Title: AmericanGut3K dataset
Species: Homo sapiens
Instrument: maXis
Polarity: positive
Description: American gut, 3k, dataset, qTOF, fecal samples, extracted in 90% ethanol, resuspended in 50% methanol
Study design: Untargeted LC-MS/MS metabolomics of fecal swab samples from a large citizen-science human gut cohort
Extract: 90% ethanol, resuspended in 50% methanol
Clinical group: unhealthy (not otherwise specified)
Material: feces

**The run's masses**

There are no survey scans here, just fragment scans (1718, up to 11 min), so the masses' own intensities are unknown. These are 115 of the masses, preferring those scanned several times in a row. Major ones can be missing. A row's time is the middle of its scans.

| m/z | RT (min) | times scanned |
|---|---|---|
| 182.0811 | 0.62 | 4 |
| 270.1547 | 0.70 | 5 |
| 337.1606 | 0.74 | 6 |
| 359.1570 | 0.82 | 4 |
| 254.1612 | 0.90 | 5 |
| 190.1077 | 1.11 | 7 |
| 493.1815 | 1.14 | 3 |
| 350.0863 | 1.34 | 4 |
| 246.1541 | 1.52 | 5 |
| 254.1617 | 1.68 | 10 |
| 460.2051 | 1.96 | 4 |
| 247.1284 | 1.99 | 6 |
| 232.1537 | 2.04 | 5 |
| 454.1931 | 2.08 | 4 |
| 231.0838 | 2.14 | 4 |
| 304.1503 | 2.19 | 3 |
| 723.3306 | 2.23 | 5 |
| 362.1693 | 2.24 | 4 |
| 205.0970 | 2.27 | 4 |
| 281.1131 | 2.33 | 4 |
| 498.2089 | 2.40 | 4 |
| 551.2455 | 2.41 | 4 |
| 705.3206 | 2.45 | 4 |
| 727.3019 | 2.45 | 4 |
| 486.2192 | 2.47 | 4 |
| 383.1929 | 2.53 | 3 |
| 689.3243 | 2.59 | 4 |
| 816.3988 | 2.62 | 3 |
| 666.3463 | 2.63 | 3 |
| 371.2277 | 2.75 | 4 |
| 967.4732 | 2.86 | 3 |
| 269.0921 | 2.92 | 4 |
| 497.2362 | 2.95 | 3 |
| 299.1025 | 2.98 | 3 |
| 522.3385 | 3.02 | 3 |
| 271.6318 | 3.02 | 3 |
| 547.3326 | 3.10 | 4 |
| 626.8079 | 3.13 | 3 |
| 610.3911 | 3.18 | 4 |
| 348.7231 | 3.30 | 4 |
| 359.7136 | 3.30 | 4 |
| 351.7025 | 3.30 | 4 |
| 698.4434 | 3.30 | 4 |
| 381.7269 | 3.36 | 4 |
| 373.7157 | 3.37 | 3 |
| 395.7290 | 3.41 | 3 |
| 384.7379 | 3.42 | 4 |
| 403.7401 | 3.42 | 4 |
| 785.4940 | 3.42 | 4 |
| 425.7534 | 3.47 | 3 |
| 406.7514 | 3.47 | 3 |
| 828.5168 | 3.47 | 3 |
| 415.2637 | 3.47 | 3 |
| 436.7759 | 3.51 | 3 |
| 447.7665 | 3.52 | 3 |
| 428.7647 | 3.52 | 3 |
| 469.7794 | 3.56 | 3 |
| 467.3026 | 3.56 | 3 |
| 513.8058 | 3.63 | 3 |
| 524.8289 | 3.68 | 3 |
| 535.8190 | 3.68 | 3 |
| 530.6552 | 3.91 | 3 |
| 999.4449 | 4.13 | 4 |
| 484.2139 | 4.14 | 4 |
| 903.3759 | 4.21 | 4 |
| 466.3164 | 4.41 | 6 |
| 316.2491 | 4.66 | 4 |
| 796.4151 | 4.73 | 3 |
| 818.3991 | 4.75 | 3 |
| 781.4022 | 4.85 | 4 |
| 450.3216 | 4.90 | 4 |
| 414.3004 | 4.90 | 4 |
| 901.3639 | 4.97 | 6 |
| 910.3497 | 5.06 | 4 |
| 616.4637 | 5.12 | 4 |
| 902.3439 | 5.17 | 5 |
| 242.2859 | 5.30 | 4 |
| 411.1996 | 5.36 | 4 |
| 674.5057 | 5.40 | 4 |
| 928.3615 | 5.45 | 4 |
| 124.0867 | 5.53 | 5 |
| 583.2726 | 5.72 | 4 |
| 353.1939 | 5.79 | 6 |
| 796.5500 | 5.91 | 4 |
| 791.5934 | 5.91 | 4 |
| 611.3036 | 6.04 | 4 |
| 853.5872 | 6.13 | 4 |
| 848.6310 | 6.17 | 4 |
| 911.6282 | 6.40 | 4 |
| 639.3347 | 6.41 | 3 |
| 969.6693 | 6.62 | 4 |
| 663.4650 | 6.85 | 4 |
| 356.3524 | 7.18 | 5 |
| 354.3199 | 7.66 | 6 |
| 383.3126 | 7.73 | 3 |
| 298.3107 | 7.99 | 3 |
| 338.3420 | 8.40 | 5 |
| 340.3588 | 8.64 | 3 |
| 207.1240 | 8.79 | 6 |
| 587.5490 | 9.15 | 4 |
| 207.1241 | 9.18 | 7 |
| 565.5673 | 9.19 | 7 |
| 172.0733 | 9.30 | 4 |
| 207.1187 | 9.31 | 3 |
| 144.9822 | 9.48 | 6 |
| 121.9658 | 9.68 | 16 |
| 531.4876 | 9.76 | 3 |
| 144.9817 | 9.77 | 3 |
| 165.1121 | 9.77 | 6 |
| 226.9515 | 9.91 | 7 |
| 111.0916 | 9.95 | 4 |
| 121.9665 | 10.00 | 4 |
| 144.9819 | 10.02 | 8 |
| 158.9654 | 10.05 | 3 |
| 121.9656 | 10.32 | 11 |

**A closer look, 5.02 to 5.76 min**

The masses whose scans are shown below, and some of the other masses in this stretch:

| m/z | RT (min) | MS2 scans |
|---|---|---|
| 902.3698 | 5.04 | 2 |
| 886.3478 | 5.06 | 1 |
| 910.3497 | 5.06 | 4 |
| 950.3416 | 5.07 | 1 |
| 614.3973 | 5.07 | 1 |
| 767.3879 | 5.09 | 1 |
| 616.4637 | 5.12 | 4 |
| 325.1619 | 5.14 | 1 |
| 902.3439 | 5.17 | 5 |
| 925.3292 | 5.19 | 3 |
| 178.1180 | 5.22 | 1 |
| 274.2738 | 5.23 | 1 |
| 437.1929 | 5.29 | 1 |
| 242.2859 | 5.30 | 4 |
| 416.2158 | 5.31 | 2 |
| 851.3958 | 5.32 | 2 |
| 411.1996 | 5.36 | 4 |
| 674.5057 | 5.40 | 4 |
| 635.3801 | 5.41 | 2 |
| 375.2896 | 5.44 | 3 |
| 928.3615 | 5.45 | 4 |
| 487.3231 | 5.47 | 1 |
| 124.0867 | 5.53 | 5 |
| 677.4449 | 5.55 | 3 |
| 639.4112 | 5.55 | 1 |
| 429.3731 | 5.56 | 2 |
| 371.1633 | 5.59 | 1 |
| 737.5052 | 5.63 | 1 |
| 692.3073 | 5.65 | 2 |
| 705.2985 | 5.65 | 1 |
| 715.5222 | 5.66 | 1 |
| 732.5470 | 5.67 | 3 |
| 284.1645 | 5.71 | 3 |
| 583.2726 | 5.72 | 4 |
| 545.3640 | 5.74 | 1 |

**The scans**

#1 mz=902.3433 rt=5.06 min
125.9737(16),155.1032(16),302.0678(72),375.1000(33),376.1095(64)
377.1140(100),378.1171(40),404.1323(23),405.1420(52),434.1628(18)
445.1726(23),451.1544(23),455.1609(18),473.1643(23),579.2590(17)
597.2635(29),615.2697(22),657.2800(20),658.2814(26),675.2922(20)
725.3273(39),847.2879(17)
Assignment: Ion C44H56NO19+, likely [M+H]+ of C44H55NO19; structure open. This scan alone may not settle the call.
Annotated peaks: 847.2879 = C40H49NO19+• | 725.3273 = C43H49O10+ | 675.2922 = C42H43O8+ | 657.2800 = C42H41O7+ | 597.2635 = C25H43NO15+• | 579.2590 = C33H39O9+ | 473.1643 = C21H29O12+ | 451.1544 = C29H23O5+ | 445.1726 = C23H27NO8+• | 405.1420 = C20H23NO8+• | 404.1323 = C20H22NO8+ | 375.1000 = C26H15O3+

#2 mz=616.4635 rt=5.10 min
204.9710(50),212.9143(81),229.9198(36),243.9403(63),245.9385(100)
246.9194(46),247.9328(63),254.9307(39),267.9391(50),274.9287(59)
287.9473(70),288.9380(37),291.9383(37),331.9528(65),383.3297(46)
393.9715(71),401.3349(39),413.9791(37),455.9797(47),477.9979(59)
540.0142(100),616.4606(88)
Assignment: Ion formula probably C30H66NO11+. This scan alone may not settle the call. Some main peaks are unassigned, so the spectrum may be mixed.

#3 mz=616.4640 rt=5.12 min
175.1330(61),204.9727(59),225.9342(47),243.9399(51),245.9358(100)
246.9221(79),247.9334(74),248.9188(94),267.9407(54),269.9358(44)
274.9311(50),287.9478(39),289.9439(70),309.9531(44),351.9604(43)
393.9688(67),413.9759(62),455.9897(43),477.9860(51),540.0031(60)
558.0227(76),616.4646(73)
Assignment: Ion formula probably C30H66NO11+. This scan alone may not settle the call. Some main peaks are unassigned, so the spectrum may be mixed.

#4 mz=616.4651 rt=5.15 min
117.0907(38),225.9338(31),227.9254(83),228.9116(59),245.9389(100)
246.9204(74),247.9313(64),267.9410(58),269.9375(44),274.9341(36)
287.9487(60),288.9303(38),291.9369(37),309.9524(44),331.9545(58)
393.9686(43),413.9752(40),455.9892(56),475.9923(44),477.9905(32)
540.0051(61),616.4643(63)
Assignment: Ion formula probably C30H66NO11+. This scan alone may not settle the call. Some main peaks are unassigned, so the spectrum may be mixed.

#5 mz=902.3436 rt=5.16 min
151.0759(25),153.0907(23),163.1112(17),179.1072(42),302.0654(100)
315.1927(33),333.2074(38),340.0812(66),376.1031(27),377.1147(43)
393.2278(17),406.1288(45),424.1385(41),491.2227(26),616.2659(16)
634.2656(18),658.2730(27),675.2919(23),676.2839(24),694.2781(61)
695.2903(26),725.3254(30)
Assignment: Ion C44H56NO19+, likely [M+H]+ of C44H55NO19; structure open. Class: Naphthofurans.
Annotated peaks: 725.3254 = C35H51NO15+• | 695.2903 = C34H47O15+ | 676.2839 = C38H44O11+• | 675.2919 = C42H43O8+ | 658.2730 = C38H42O10+• | 634.2656 = C35H40NO10+ | 424.1385 = C23H22NO7+ | 406.1288 = C23H20NO6+ | 393.2278 = C22H33O6+ | 377.1147 = C26H17O3+ | 376.1031 = C18H18NO8+ | 340.0812 = C18H14NO6+ | 333.2074 = C23H27NO+• | 302.0654 = C15H12NO6+ | 179.1072 = C11H15O2+ | 163.1112 = C11H15O+ | 153.0907 = C9H13O2+ | 151.0759 = C9H11O2+

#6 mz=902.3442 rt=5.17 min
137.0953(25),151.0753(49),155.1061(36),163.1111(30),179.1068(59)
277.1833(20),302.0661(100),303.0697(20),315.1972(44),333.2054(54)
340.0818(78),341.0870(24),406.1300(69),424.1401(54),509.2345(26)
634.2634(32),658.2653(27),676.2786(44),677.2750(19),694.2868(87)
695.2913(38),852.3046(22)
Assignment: Ion C44H56NO19+, likely [M+H]+ of C44H55NO19; structure open. Class: Naphthofurans.
Annotated peaks: 852.3046 = C43H50NO17+ | 677.2750 = C41H41O9+ | 676.2786 = C30H46NO16+ | 658.2653 = C37H40NO10+ | 634.2634 = C35H40NO10+ | 509.2345 = C26H37O10+ | 424.1401 = C23H22NO7+ | 340.0818 = C18H14NO6+ | 333.2054 = C20H29O4+ | 315.1972 = C23H25N+• | 302.0661 = C15H12NO6+ | 179.1068 = C11H15O2+ | 163.1111 = C11H15O+ | 155.1061 = C9H15O2+ | 151.0753 = C9H11O2+ | 137.0953 = C9H13O+

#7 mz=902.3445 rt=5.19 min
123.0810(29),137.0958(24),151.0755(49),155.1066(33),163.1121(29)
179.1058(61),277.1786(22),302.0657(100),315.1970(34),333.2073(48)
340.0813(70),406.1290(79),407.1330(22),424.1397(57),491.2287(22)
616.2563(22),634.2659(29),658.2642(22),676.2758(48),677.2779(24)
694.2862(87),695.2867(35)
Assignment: Ion C44H56NO19+, likely [M+H]+ of C44H55NO19; structure open. Class: Naphthofurans.
Annotated peaks: 694.2862 = C37H44NO12+ | 677.2779 = C34H45O14+ | 676.2758 = C37H42NO11+ | 658.2642 = C37H40NO10+ | 424.1397 = C23H22NO7+ | 406.1290 = C23H20NO6+ | 340.0813 = C18H14NO6+ | 333.2073 = C23H27NO+• | 315.1970 = C23H25N+• | 302.0657 = C15H12NO6+ | 277.1786 = C17H25O3+ | 179.1058 = C11H15O2+ | 163.1121 = C11H15O+ | 155.1066 = C9H15O2+ | 151.0755 = C9H11O2+ | 137.0958 = C9H13O+ | 123.0810 = C8H11O+

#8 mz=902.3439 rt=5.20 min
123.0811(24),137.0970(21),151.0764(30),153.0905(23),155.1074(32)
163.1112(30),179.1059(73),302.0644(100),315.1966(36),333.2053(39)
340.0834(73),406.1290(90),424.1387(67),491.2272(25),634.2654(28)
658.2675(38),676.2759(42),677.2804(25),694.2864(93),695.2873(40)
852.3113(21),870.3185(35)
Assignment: Ion C44H56NO19+, likely [M+H]+ of C44H55NO19; structure open. Class: Naphthofurans.
Annotated peaks: 870.3185 = C43H52NO18+ loss of CH4O | 694.2864 = C37H44NO12+ | 677.2804 = C34H45O14+ | 676.2759 = C37H42NO11+ | 658.2675 = C30H44NO15+ | 634.2654 = C35H40NO10+ | 491.2272 = C26H35O9+ | 424.1387 = C23H22NO7+ | 406.1290 = C23H20NO6+ | 333.2053 = C20H29O4+ | 315.1966 = C23H25N+• | 302.0644 = C15H12NO6+ | 179.1059 = C11H15O2+ | 163.1112 = C11H15O+ | 153.0905 = C9H13O2+ | 123.0811 = C8H11O+

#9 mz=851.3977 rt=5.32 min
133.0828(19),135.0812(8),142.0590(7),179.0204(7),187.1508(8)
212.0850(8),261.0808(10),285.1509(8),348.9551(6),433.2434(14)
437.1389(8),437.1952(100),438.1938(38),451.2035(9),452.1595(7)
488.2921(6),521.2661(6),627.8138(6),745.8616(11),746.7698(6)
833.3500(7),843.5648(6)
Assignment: Ion formula probably C48H60NaO12+. This scan alone may not settle the call.
Annotated peaks: 438.1938 = C31H27NaO+• | 437.1952 = C26H29O6+ | 433.2434 = C21H37O9+ | 261.0808 = C7H17O10+

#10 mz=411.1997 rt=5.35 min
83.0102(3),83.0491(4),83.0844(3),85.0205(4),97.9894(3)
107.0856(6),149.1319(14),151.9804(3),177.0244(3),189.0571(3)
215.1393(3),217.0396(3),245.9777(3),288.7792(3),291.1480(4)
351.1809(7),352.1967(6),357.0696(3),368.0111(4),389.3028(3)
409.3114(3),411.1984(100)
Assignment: Ion formula probably C19H32NaO8+. This scan alone may not settle the call.

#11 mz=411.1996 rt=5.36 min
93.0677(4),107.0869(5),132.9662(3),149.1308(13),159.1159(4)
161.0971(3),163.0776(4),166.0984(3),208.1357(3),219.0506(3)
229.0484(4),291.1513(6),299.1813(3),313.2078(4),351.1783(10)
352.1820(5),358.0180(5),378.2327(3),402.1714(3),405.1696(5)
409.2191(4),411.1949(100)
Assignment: Mass differences fit C2H4O2 to 351.1783. Small ions: 159.1159 C12H15+. No confident formula. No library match.

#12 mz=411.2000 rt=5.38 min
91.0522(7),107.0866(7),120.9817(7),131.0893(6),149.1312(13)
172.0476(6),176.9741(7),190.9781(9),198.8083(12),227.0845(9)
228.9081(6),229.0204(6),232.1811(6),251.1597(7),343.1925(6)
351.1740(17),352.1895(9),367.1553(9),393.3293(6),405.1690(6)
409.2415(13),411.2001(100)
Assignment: Ion formula probably C19H32NaO8+. This scan alone may not settle the call.

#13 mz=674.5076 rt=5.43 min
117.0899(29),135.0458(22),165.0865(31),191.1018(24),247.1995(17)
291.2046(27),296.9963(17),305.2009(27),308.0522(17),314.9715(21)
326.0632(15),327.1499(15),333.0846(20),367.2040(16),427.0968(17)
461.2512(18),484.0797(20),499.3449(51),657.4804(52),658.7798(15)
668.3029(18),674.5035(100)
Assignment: Ion formula probably C33H72NO12+. This scan alone may not settle the call.

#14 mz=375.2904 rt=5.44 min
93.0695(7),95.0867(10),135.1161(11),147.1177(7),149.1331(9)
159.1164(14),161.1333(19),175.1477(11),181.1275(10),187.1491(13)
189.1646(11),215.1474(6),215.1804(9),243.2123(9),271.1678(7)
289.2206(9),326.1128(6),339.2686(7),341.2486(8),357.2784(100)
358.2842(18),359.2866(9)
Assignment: Composition C24H39O3+; not identified further. Class: Steroids and steroid derivatives.
Annotated peaks: 357.2784 = C24H37O2+ loss of H2O | 339.2686 = C24H35O+ loss of 2 H2O | 175.1477 = C13H19+ | 159.1164 = C12H15+ | 149.1331 = C11H17+ | 135.1161 = C10H15+ | 93.0695 = C7H9+

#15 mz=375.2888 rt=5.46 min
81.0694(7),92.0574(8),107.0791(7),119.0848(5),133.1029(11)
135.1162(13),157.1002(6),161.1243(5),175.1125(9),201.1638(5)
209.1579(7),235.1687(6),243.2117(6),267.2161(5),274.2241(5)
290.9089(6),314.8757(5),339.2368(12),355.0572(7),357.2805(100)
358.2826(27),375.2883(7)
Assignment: Ion C24H39O3+, likely [M+H]+ of C24H38O3; structure open.

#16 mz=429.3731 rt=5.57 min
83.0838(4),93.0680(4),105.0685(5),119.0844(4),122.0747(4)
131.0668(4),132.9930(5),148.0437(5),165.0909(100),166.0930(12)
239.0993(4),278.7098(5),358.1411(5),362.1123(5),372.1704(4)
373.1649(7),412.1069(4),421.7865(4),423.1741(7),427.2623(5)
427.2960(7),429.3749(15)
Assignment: Ion formula probably C29H49O2+.
Annotated peaks: 429.3749 = C29H49O2+ precursor | 165.0909 = C10H13O2+ | 119.0844 = C9H11+

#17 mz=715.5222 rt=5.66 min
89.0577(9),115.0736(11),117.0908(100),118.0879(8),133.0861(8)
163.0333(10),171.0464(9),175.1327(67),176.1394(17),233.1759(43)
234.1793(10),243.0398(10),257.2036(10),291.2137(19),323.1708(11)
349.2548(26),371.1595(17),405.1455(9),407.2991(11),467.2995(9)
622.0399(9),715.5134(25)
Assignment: Likely PPG (12), CC(O)COC(C)COC(C)COC(C)COC(C)COC(C)COC(C)COC(C)COC(C)COC(C)COC(C)COC(C)CO (C36H74O13, [M+H]+). Class: Organooxygen compounds.
Annotated peaks: 715.5134 = C36H75O13+ precursor | 407.2991 = C21H43O7+ | 323.1708 = C14H27O8+ | 175.1327 = C9H19O3+ | 133.0861 = C6H13O3+ | 117.0908 = C6H13O2+
Possible structures for C36H74O13 [M+H]+ (probability): 0.83 PPG (12), CC(O)COC(C)COC(C)COC(C)COC(C)COC(C)COC(C)COC(C)COC(C)COC(C)COC(C)COC(C)CO | 0.17 something else

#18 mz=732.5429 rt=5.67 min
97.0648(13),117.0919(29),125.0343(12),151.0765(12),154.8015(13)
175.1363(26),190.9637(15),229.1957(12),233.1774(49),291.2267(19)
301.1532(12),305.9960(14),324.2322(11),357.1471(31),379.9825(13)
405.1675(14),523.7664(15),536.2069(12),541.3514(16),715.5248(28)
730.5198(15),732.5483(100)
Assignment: Comes out with scan 17, and the two masses fit one molecule, C36H74O13, as [M+H]+ there and [M+NH4]+ here. That would make the ion C36H78NO13+.

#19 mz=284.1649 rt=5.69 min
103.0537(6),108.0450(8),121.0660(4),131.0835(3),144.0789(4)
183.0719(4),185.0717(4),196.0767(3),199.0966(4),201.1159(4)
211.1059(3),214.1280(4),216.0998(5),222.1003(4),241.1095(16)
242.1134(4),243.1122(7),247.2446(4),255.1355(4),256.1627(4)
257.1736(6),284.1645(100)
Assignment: Ion C18H22NO2+, likely [M+H]+ of C18H21NO2; structure open.

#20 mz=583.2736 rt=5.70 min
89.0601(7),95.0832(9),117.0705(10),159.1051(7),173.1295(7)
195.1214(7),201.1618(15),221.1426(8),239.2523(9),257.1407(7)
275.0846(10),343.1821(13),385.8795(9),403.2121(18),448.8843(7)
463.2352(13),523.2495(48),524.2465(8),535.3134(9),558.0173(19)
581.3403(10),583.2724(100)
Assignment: Ion formula probably C27H44NaO12+. This scan alone may not settle the call.

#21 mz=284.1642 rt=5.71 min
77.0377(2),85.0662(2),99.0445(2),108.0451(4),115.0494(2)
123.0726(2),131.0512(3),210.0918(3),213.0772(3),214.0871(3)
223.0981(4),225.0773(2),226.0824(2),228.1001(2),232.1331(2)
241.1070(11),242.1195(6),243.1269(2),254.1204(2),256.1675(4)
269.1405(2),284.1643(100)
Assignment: Ion C18H22NO2+, likely [M+H]+ of C18H21NO2; structure open.

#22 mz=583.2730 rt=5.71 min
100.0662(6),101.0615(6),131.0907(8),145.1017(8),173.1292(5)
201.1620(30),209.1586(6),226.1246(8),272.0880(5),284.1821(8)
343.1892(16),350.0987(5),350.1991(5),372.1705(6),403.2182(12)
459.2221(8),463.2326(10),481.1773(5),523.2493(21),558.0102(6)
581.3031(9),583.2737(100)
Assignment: Ion formula probably C27H44NaO12+. This scan alone may not settle the call.

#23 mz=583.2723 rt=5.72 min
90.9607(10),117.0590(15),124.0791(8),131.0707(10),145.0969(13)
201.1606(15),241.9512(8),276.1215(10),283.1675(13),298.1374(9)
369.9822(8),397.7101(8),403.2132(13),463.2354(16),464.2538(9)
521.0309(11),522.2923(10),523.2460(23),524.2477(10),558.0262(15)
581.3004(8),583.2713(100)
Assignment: Ion formula probably C27H44NaO12+. This scan alone may not settle the call.

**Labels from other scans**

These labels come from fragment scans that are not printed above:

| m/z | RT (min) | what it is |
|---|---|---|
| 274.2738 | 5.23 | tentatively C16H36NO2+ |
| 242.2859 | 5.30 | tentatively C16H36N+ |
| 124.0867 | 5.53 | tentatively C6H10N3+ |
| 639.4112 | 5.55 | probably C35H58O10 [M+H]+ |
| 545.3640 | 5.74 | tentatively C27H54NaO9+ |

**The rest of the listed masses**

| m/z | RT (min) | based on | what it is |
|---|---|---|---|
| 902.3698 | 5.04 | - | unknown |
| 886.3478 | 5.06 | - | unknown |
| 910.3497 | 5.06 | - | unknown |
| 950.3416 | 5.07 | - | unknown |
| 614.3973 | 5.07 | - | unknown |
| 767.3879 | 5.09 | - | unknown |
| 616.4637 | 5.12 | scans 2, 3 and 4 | tentatively C30H66NO11+ (the spectrum may be mixed) |
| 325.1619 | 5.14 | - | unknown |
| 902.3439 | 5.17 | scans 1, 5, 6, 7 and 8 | probably C44H55NO19 [M+H]+ |
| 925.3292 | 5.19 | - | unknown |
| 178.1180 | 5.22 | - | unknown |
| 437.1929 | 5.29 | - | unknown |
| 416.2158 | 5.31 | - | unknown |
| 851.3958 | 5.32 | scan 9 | tentatively C48H60NaO12+ |
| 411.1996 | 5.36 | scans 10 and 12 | tentatively C19H32NaO8+ |
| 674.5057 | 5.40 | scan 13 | tentatively C33H72NO12+ |
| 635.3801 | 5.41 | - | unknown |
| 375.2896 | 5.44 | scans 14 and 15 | probably C24H38O3 [M+H]+ |
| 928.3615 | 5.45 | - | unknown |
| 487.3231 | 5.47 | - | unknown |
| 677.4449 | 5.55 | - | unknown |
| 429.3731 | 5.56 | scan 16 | tentatively C29H49O2+ |
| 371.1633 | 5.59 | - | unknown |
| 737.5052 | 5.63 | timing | probably [M+Na]+ of the molecule that gives 715.5222 (likely PPG (12)), usually a lab contaminant |
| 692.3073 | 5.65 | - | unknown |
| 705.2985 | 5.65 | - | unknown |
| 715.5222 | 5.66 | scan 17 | likely PPG (12), C36H74O13 [M+H]+, usually a lab contaminant |
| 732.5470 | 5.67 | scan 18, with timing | probably [M+NH4]+ of the molecule that gives 715.5222 (likely PPG (12)), usually a lab contaminant |
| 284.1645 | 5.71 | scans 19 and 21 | probably C18H21NO2 [M+H]+ |
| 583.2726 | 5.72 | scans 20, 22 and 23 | tentatively C27H44NaO12+ |

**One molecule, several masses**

- At 5.66 min, 3 masses probably come from one molecule, likely PPG (12) (C36H74O13), usually a lab contaminant: 715.5222 [M+H]+, 737.5052 [M+Na]+ and 732.5470 [M+NH4]+.